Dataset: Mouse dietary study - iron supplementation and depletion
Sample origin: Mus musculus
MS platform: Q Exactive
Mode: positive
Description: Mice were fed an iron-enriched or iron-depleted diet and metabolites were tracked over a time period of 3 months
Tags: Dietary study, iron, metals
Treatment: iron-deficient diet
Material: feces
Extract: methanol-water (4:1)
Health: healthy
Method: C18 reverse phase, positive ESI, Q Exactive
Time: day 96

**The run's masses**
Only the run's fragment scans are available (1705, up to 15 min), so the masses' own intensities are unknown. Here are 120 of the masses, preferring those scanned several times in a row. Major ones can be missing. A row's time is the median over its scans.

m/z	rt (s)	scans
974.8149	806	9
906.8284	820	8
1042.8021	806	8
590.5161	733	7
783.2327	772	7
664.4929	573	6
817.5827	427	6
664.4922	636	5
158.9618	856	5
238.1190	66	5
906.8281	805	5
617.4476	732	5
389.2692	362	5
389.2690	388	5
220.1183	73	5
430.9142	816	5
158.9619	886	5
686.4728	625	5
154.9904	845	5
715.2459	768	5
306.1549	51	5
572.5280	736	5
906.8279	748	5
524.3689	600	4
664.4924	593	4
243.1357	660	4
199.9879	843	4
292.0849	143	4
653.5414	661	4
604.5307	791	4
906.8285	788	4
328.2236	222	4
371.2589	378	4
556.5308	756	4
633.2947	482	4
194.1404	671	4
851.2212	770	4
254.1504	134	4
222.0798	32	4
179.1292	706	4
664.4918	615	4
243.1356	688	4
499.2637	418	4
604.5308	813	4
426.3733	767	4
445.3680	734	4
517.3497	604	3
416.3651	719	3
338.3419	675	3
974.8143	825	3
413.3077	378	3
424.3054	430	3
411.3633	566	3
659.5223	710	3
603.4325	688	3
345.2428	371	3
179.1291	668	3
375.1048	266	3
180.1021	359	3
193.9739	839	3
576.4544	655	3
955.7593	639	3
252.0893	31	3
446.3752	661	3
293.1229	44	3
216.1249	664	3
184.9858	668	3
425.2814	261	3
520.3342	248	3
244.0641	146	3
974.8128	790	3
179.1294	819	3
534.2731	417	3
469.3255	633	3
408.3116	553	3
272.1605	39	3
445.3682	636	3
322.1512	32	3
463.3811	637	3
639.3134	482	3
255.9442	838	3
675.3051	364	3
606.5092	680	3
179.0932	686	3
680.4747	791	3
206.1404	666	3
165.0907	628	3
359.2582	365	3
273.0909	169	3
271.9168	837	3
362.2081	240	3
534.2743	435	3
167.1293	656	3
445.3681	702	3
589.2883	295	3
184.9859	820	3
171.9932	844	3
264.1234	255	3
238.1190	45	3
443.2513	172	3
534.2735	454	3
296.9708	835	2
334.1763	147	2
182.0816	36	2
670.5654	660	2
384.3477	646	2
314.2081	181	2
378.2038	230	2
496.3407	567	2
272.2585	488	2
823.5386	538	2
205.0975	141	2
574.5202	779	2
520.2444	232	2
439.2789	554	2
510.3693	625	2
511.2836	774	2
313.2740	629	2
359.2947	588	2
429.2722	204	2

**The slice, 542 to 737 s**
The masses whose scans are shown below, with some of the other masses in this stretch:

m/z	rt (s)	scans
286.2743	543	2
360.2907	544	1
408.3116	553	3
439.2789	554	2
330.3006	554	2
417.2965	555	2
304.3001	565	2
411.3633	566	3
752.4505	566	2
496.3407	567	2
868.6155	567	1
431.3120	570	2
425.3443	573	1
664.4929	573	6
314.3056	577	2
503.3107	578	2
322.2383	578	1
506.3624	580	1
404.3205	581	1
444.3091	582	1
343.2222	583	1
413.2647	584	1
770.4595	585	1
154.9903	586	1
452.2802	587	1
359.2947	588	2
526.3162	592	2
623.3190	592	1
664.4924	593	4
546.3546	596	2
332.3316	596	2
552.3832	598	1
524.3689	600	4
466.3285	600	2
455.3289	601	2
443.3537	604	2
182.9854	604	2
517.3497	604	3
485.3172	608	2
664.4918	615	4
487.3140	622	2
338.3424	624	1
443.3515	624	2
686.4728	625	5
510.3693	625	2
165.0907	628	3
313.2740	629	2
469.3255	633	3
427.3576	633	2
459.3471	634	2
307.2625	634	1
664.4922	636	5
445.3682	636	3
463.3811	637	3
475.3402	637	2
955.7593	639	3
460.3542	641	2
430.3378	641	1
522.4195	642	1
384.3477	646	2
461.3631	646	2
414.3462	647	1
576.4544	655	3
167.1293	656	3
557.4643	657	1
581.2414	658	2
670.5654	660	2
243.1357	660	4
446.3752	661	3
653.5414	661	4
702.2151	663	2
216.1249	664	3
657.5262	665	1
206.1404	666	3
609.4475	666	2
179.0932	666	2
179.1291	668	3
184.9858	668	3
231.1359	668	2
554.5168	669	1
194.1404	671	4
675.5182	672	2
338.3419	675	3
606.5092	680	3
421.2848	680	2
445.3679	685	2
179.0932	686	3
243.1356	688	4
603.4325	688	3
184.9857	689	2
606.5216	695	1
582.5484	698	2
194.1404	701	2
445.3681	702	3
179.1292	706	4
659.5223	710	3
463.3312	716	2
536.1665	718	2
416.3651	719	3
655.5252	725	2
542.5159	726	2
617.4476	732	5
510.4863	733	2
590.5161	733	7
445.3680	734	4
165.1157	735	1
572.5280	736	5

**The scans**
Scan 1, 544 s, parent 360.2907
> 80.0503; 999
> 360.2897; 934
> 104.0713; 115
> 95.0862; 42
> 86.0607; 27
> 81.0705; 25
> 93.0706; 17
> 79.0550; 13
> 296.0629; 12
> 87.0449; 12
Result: Likely formula C23H38NO2 ([M]+, ion C23H38NO2+).
Peaks: 360.2897 = C23H38NO2+ precursor | 104.0713 = C4H10NO2+ | 95.0862 = C7H11+ | 80.0503 = C5H6N+

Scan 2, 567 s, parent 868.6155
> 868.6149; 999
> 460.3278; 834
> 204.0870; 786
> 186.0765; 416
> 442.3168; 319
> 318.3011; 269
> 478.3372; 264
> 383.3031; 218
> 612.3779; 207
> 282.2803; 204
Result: Formula: undetermined. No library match.

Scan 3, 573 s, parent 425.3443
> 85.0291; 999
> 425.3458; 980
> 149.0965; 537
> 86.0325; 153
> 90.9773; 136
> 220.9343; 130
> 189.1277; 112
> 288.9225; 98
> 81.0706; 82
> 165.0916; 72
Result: By mass alone: 149.0965 C10H13O+, 85.0291 C4H5O2+, 81.0706 C6H9+. Formula: undetermined. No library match.

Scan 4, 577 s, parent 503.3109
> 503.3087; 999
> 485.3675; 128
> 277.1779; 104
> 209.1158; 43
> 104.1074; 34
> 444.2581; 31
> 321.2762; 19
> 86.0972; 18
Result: By mass alone: 104.1074 C5H14NO+, 86.0972 C5H12N+. Commonly read as 104.1074 (choline), though other structures fit. Formula: undetermined. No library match.

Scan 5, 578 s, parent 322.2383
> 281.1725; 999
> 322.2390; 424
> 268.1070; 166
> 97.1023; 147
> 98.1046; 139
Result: Tentative composition C19H32NO3+. This scan alone may not settle the call.

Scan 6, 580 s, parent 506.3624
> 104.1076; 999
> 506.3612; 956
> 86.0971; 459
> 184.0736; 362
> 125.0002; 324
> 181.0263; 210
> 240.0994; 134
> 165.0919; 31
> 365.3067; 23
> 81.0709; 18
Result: A weak lead: LPC O-18:2, C26H52NO6P, [M+H]+.
Peaks: 506.3612 = C26H53NO6P+ precursor | 240.0994 = C8H19NO5P+ | 184.0736 = C5H15NO4P+ | 181.0263 = C5H10O5P+ | 125.0002 = C2H6O4P+ | 104.1076 = C5H14NO+ | 86.0971 = C5H12N+

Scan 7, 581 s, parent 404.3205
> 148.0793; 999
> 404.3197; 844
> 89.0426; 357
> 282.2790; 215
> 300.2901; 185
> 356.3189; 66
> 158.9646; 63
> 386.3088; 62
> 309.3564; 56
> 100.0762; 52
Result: By mass alone: 100.0762 C5H10NO+. Ranked ion formulas (unconfirmed): C22H46NO3S+, score 0.48. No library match.

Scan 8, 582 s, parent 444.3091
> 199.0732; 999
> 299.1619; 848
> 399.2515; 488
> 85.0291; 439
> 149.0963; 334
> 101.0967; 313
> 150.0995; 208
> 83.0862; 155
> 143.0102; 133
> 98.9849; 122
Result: Likely formula C20H43O7P ([M+NH4]+, ion C20H47NO7P+). This scan alone may not settle the call.
Peaks: 399.2515 = C18H40O7P+ (C2H7N lost) | 299.1619 = C12H28O6P+ | 199.0732 = C6H16O5P+ | 149.0963 = C10H13O+ | 143.0102 = C2H8O5P+ | 101.0967 = C6H13O+ | 98.9849 = H4O4P+ | 85.0291 = C4H5O2+ | 83.0862 = C6H11+

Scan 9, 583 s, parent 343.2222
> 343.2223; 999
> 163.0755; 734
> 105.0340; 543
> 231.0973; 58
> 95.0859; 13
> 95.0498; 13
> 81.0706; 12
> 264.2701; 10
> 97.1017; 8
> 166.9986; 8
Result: Ranked ion formulas (unconfirmed): C17H31N2O5+, score 0.38. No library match.

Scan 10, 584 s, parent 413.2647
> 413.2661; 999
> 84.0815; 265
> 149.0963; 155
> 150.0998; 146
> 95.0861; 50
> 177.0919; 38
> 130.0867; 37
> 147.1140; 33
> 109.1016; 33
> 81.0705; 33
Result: Tentative composition C21H37N2O6+. The call may need more than this one scan.
Peaks: 413.2661 = C21H37N2O6+ precursor | 177.0919 = C11H13O2+ | 149.0963 = C10H13O+ | 147.1140 = C6H15N2O2+ | 130.0867 = C6H12NO2+ | 109.1016 = C8H13+ | 95.0861 = C7H11+ | 84.0815 = C5H10N+ | 81.0705 = C6H9+

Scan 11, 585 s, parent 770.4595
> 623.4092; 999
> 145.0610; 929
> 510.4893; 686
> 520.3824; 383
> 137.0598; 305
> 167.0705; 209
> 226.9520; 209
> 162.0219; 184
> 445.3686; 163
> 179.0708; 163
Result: By mass alone: 145.0610 C5H9N2O3+. Formula: undetermined. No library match.

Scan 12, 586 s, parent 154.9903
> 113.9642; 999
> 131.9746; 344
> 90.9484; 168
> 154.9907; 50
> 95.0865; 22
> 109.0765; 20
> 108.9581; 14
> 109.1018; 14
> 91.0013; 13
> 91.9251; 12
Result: Reads as inorganic or metal-containing ion.

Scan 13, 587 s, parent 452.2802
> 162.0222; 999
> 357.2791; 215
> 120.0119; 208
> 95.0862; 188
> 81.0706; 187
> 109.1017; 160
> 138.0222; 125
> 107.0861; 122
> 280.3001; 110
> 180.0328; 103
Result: By mass alone: 109.1017 C8H13+, 107.0861 C8H11+, 95.0862 C7H11+, 81.0706 C6H9+. Formula: undetermined. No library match.

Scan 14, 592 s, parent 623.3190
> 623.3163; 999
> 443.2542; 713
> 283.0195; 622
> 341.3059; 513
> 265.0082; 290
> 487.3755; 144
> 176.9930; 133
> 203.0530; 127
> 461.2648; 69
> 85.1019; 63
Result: A weak lead: LPI 18:0, C27H53O12P, [M+Na]+.
Peaks: 623.3163 = C27H53NaO12P+ precursor | 461.2648 = C21H43NaO7P+ | 443.2542 = C21H41NaO6P+ | 341.3059 = C21H41O3+ | 283.0195 = C6H13NaO9P+ | 265.0082 = C6H11NaO8P+ | 203.0530 = C6H12NaO6+ | 176.9930 = C3H7NaO5P+ | 85.1019 = C6H13+

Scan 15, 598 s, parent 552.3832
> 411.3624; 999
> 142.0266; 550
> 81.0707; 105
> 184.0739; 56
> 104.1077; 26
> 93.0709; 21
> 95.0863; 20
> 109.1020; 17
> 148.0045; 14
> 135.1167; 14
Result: By mass alone: 81.0707 C6H9+. Formula: undetermined. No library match. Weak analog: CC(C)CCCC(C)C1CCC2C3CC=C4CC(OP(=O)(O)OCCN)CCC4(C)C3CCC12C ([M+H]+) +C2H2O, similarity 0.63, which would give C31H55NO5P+.

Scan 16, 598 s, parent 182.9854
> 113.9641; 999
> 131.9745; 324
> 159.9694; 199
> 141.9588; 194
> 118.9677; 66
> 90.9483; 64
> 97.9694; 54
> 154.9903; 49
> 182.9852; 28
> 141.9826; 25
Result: Reads as inorganic or metal-containing ion.

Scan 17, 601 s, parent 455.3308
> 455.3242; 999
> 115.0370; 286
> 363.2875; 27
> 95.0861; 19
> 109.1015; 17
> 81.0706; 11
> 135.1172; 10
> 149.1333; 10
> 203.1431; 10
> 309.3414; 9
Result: By mass alone: 109.1015 C8H13+, 95.0861 C7H11+. Formula: undetermined. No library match.

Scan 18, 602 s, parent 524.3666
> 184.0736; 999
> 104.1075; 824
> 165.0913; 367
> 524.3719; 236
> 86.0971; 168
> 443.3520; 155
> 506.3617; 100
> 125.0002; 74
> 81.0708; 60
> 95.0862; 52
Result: By mass alone: 104.1075 C5H14NO+, 95.0862 C7H11+, 86.0971 C5H12N+, 81.0708 C6H9+. Commonly read as 104.1075 (choline), though other structures fit. Formula: undetermined. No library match.

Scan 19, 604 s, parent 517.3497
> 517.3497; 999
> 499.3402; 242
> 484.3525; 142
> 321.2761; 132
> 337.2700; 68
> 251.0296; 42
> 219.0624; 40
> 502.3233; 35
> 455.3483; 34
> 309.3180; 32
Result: Tentative composition C29H50NaO6+. This scan alone may not settle the call.

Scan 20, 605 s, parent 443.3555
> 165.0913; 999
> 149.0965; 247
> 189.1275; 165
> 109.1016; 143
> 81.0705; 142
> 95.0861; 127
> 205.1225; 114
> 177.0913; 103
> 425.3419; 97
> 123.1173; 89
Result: Ranked ion formulas (unconfirmed): C26H51O3S+, score 0.59. Assuming C26H51O3S+: assigned ions: 189.1275 C13H17O+, 165.0913 C10H13O2+, 149.0965 C10H13O+, 123.1173 C9H15+, 109.1016 C8H13+, 95.0861 C7H11+, 81.0705 C6H9+. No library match.

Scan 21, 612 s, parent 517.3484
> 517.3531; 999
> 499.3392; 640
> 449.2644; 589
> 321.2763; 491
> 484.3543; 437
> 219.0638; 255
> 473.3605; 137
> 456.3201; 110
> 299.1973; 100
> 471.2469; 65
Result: Likely formula C29H50O6 ([M+Na]+, ion C29H50NaO6+).
Peaks: 517.3531 = C29H50NaO6+ precursor | 499.3392 = C29H48NaO5+ (H2O lost) | 473.3605 = C28H50NaO4+ (CO2 lost) | 321.2763 = C19H38NaO2+ | 219.0638 = C10H12NaO4+

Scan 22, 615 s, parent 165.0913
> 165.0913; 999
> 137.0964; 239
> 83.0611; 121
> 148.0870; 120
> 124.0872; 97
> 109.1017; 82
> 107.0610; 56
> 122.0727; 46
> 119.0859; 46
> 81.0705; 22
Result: Tentatively Duroquinone, CC1=C(C)C(=O)C(C)=C(C)C1=O (C10H12O2, [M+H]+).
Peaks: 165.0913 = C10H13O2+ precursor | 137.0964 = C9H13O+ (CO lost) | 122.0727 = C8H10O+• | 119.0859 = C9H11+ (CH2O2 lost) | 109.1017 = C8H13+ (C2O2 lost) | 81.0705 = C6H9+ (C4H4O2 lost)
Ranked candidates for C10H12O2 [M+H]+: Duroquinone, CC1=C(C)C(=O)C(C)=C(C)C1=O 0.61 | CC1=C2CCC(C)C=C2OC1=O 0.04 | none of these 0.35

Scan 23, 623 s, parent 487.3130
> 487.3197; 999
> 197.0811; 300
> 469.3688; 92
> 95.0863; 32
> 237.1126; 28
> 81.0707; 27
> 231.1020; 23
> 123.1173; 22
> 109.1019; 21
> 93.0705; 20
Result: By mass alone: 123.1173 C9H15+, 109.1019 C8H13+, 95.0863 C7H11+, 93.0705 C7H9+, 81.0707 C6H9+. Formula: undetermined. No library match.

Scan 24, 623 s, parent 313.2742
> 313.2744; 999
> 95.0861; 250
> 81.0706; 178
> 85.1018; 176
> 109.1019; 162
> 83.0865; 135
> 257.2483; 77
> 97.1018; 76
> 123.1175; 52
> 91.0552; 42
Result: A weak lead: MG 16:0, C19H38O4, [M+H-H2O]+.
Peaks: 313.2744 = C19H37O3+ precursor | 257.2483 = C16H33O2+ (C3H4O lost) | 123.1175 = C9H15+ | 109.1019 = C8H13+ | 97.1018 = C7H13+ | 95.0861 = C7H11+ | 91.0552 = C7H7+ | 85.1018 = C6H13+ | 83.0865 = C6H11+ | 81.0706 = C6H9+

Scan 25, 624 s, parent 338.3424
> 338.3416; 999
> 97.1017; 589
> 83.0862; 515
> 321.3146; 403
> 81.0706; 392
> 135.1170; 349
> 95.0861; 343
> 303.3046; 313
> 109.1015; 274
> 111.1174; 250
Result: Likely formula C22H43NO ([M+H]+, ion C22H44NO+).
Peaks: 338.3416 = C22H44NO+ precursor | 303.3046 = C22H39+ (H2O + NH3 lost) | 135.1170 = C10H15+ | 111.1174 = C8H15+ | 109.1015 = C8H13+ | 97.1017 = C7H13+ | 95.0861 = C7H11+ | 83.0862 = C6H11+ | 81.0706 = C6H9+

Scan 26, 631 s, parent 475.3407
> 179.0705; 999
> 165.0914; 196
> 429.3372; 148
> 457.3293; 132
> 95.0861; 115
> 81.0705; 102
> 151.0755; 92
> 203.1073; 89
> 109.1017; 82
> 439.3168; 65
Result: Likely formula C29H46O5 ([M+H]+, ion C29H47O5+). This scan alone may not settle the call.
Peaks: 429.3372 = C28H45O3+ (CH2O2 lost) | 203.1073 = C13H15O2+ | 179.0705 = C10H11O3+ | 165.0914 = C10H13O2+ | 151.0755 = C9H11O2+ | 109.1017 = C8H13+ | 95.0861 = C7H11+ | 81.0705 = C6H9+
Ranked candidates for C29H46O5 [M+H]+: Cc1c(C)c2c(c(C)c1O)C(=O)CC(C)(CCCC(C)CCCC(C)CCCC(C)C(=O)O)O2 (in silico) 0.14 | none of these 0.86

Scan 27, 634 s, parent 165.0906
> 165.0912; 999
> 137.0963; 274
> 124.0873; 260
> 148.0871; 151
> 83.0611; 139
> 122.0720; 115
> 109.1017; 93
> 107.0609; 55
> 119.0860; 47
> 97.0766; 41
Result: Composition C10H13O2+; not identified further. Possibly formed in the source.

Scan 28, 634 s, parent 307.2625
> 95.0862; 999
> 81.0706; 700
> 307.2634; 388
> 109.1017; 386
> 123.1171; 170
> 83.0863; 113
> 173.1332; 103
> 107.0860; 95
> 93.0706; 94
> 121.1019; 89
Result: Likely formula C20H34O2 ([M+H]+, ion C20H35O2+).
Peaks: 307.2634 = C20H35O2+ precursor | 123.1171 = C9H15+ | 121.1019 = C9H13+ | 109.1017 = C8H13+ | 107.0860 = C8H11+ | 95.0862 = C7H11+ | 93.0706 = C7H9+ | 83.0863 = C6H11+ | 81.0706 = C6H9+

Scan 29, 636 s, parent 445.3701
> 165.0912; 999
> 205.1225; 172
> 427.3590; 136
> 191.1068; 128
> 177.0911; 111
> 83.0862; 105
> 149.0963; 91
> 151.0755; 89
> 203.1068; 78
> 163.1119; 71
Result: Likely formula C29H48O3 ([M+H]+, ion C29H49O3+). Class: Prenol lipids.
Peaks: 427.3590 = C29H47O2+ (H2O lost) | 205.1225 = C13H17O2+ | 203.1068 = C13H15O2+ | 191.1068 = C12H15O2+ | 177.0911 = C11H13O2+ | 165.0912 = C10H13O2+ | 163.1119 = C11H15O+ | 151.0755 = C9H11O2+ | 149.0963 = C10H13O+ | 83.0862 = C6H11+
Ranked candidates for C29H48O3 [M+H]+: Cc1c(C)c2c(c(C)c1O)CC(=O)C(C)(CCCC(C)CCCC(C)CCCC(C)C)O2 0.09 | Cc1c(C)c2c(c(C)c1O)CCC(C)(CCCC(C)CCCC(C)CCCC1(C)CO1)O2 (in silico) 0.07 | Cc1c(C)c2c(c(C)c1O)CCC(C)(CCCC(C)CCCC(C)CCC1OC1(C)C)O2 (in silico) 0.03 | none of these 0.81

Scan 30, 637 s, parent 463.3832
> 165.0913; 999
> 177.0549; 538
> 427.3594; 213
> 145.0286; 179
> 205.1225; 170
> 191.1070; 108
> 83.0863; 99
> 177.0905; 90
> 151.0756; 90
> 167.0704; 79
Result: By mass alone: 83.0863 C6H11+. Formula: undetermined. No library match.

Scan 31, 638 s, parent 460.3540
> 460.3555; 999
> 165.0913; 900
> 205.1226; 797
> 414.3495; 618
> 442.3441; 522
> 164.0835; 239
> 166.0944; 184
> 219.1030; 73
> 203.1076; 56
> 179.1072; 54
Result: Neutral losses: H2O to 442.3441, CH2O2 to 414.3495. Ranked ion formulas (unconfirmed): C27H46N3O3+, score 0.83; C25H51NO4P+, score 0.16. If right, neutral C27H45N3O3, [M+H]+. Assuming C27H46N3O3+: fragments: 442.3441 C27H44N3O2+, 414.3495 C26H44N3O+, 219.1030 C13H15O3+, 205.1226 C13H17O2+, 203.1076 C13H15O2+, 179.1072 C11H15O2+, 165.0913 C10H13O2+. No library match.

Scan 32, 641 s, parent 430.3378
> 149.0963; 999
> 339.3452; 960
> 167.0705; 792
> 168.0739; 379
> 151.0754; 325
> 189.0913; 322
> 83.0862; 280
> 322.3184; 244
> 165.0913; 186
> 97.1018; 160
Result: By mass alone: 149.0963 C10H13O+, 97.1018 C7H13+, 83.0862 C6H11+. Formula: undetermined. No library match.

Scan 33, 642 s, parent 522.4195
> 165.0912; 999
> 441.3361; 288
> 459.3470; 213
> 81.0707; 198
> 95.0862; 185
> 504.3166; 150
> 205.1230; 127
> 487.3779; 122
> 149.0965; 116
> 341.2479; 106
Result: By mass alone: 149.0965 C10H13O+, 95.0862 C7H11+, 81.0707 C6H9+. Formula: undetermined. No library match.

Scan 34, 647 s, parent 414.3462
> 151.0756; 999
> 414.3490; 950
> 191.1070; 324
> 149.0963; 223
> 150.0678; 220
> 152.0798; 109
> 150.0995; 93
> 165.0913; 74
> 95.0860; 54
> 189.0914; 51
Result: By mass alone: 149.0963 C10H13O+, 95.0860 C7H11+. Formula: undetermined. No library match.

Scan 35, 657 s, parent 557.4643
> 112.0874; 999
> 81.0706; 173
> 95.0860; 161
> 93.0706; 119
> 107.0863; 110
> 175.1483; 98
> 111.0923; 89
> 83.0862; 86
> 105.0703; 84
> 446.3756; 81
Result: By mass alone: 112.0874 C5H10N3+, 111.0923 C6H11N2+, 107.0863 C8H11+, 105.0703 C8H9+, 95.0860 C7H11+, 93.0706 C7H9+, 83.0862 C6H11+, 81.0706 C6H9+. Ranked ion formulas (unconfirmed): C30H61N4O5+, score 0.12. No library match.

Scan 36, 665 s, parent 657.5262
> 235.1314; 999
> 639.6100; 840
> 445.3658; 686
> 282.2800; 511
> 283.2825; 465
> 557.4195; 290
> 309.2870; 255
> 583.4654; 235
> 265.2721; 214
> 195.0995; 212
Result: Formula: undetermined. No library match.

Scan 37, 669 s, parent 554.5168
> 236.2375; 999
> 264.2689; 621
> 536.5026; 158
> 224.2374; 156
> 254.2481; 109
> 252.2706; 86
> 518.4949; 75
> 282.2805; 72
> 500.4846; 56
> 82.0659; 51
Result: Likely formula C34H67NO4 ([M+H]+, ion C34H68NO4+). Class: Sphingolipids.
Peaks: 518.4949 = C34H64NO2+ (2 H2O lost) | 500.4846 = C34H62NO+ (3 H2O lost) | 282.2805 = C18H36NO+ | 264.2689 = C18H34N+ | 254.2481 = C16H32NO+ | 236.2375 = C16H30N+ | 224.2374 = C15H30N+ | 82.0659 = C5H8N+

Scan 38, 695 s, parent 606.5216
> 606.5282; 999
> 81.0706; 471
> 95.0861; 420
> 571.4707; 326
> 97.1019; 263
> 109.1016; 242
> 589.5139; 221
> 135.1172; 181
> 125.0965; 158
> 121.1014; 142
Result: By mass alone: 135.1172 C10H15+, 125.0965 C8H13O+, 121.1014 C9H13+, 109.1016 C8H13+, 97.1019 C7H13+, 95.0861 C7H11+, 81.0706 C6H9+. Ranked ion formulas (unconfirmed): C36H68N3O4+, score 0.10. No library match.

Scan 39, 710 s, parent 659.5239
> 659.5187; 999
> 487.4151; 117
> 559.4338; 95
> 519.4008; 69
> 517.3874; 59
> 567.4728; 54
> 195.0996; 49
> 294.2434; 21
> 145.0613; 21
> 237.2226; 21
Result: By mass alone: 145.0613 C5H9N2O3+. Formula: undetermined. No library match.

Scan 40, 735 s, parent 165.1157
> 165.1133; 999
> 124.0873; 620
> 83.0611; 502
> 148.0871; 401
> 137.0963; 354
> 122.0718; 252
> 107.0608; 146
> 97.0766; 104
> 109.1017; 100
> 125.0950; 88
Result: Possibly a dimer of the ion at 83.0611. By mass alone: 137.0963 C9H13O+, 124.0873 C6H10N3+, 122.0718 C6H8N3+, 109.1017 C8H13+, 107.0608 C6H7N2+, 97.0766 C5H9N2+, 83.0611 C4H7N2+. Formula: undetermined. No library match.

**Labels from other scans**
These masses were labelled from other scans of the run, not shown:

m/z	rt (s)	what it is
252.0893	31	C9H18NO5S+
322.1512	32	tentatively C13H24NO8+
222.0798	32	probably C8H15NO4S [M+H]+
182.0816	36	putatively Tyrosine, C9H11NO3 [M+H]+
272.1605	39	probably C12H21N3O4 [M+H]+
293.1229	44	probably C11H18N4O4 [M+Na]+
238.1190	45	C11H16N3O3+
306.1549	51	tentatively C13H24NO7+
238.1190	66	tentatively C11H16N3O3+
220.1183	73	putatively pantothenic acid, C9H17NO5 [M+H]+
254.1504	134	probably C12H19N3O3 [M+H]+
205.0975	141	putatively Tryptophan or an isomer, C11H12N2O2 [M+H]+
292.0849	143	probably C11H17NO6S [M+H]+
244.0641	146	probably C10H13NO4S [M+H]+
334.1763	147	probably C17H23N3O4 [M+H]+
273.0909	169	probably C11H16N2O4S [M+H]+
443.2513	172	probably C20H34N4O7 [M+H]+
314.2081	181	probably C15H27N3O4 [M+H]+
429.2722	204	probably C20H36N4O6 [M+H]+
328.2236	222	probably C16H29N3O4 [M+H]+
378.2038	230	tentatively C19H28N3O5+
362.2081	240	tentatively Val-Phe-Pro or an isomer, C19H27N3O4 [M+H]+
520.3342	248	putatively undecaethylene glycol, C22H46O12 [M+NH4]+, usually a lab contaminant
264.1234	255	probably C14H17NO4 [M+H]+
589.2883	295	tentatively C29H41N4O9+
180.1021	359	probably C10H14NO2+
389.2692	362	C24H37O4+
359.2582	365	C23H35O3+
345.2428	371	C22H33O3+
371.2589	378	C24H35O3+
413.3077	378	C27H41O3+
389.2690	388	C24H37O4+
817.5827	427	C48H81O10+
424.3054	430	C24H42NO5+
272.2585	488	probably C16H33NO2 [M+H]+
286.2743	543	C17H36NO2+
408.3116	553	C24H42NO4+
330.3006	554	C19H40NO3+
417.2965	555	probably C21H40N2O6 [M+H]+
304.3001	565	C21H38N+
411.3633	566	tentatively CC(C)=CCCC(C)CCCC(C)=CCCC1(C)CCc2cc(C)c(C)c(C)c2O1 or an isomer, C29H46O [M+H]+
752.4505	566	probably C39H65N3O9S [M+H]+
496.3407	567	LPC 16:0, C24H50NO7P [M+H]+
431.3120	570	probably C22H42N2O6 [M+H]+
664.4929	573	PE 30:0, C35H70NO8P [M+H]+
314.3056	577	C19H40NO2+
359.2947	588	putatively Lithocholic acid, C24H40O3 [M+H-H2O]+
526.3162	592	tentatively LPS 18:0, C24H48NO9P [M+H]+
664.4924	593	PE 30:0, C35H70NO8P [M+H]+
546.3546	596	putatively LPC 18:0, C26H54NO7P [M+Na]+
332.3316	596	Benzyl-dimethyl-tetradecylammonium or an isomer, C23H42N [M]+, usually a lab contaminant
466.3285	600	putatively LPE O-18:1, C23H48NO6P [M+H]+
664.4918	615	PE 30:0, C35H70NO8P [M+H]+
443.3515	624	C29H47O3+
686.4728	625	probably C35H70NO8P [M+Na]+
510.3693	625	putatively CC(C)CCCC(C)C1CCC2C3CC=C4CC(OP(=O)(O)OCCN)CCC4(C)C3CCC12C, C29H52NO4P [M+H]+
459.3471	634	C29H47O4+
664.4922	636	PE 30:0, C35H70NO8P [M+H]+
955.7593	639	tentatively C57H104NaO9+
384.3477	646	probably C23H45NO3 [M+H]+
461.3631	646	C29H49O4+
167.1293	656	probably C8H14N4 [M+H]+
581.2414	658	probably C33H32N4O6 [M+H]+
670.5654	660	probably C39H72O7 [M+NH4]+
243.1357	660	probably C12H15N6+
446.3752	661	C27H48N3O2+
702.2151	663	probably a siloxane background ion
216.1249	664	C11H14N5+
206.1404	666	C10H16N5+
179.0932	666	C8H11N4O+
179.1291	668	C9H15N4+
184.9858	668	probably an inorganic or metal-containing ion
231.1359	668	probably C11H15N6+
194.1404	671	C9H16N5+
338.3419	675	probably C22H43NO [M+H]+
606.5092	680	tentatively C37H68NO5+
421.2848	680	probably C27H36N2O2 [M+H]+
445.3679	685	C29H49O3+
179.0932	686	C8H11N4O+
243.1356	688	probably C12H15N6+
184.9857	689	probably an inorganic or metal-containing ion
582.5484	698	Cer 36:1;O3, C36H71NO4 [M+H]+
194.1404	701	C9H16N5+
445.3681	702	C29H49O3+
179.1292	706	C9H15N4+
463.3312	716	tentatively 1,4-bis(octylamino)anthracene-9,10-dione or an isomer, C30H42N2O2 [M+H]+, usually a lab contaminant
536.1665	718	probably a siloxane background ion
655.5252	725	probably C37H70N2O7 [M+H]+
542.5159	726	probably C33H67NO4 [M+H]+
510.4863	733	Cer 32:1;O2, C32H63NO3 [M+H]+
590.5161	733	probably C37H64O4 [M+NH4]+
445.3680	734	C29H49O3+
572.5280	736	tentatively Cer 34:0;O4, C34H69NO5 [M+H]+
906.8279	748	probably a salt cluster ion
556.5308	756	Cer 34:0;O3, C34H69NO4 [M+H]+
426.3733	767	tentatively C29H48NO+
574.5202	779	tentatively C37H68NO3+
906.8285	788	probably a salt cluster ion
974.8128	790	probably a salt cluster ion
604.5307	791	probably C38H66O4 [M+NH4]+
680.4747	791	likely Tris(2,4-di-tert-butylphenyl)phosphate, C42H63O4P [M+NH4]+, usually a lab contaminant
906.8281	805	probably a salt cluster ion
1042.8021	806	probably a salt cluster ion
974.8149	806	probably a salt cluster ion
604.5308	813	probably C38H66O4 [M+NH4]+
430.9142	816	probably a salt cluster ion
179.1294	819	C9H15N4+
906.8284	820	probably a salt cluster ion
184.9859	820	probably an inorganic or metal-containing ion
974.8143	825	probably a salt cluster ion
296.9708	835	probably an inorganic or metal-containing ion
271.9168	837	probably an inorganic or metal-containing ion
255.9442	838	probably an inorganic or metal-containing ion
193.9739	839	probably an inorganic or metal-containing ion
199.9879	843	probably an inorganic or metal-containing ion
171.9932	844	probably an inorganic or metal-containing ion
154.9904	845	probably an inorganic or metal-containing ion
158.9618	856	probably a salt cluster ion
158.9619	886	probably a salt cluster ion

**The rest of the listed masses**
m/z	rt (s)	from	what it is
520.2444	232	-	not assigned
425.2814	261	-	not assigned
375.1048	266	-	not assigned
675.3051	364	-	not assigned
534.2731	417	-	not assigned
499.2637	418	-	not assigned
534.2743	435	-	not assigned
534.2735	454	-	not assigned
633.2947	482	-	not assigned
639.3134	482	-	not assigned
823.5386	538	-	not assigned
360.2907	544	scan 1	probably C23H38NO2 [M]+
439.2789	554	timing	probably [M+Na]+ of the molecule that gives 417.2965 (C21H40N2O6)
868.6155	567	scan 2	not assigned
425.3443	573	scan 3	not assigned
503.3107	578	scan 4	not assigned
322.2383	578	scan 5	tentatively C19H32NO3+
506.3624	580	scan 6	tentatively LPC O-18:2, C26H52NO6P [M+H]+
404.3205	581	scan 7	not assigned
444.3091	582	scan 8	probably C20H43O7P [M+NH4]+
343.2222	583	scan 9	not assigned
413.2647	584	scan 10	tentatively C21H37N2O6+
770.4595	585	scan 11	not assigned
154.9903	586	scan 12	probably an inorganic or metal-containing ion
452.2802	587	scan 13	not assigned
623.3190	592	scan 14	tentatively LPI 18:0, C27H53O12P [M+Na]+
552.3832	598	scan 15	not assigned
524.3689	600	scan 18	not assigned
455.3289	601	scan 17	not assigned
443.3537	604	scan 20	not assigned
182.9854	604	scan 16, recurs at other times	probably an inorganic or metal-containing ion (perhaps background, or a peak's tail)
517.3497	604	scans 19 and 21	probably C29H50O6 [M+Na]+
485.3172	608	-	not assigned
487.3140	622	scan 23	not assigned
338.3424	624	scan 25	probably C22H43NO [M+H]+
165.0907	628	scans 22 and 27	tentatively Duroquinone, C10H12O2 [M+H]+
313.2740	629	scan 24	tentatively MG 16:0, C19H38O4 [M+H-H2O]+
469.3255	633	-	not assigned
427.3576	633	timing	probably [M+H-H2O]+ of the molecule that gives 445.3682 (C29H48O3)
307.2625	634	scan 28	probably C20H34O2 [M+H]+
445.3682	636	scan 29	probably C29H48O3 [M+H]+
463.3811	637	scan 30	not assigned
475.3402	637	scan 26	probably C29H46O5 [M+H]+
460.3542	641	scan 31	not assigned
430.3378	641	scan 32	not assigned
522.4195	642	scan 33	not assigned
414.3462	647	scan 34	not assigned
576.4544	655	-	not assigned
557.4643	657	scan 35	not assigned
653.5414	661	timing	probably [M+H]+ of the molecule that gives 670.5654 (C39H72O7)
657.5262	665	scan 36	not assigned
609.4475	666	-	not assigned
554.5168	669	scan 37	probably C34H67NO4 [M+H]+
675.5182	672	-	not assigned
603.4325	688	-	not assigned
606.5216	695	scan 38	not assigned
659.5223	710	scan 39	not assigned
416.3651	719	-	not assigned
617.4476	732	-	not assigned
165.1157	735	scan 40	not assigned
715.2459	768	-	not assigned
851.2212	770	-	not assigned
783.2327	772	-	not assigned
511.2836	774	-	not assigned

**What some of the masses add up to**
- At 555 s, 2 masses probably come from one molecule, C21H40N2O6: 417.2965 [M+H]+ and 439.2789 [M+Na]+.
- At 636 s, 2 masses probably come from one molecule, C29H48O3: 445.3682 [M+H]+ and 427.3576 [M+H-H2O]+.
- At 660 s, 2 masses probably come from one molecule, C39H72O7: 670.5654 [M+NH4]+ and 653.5414 [M+H]+.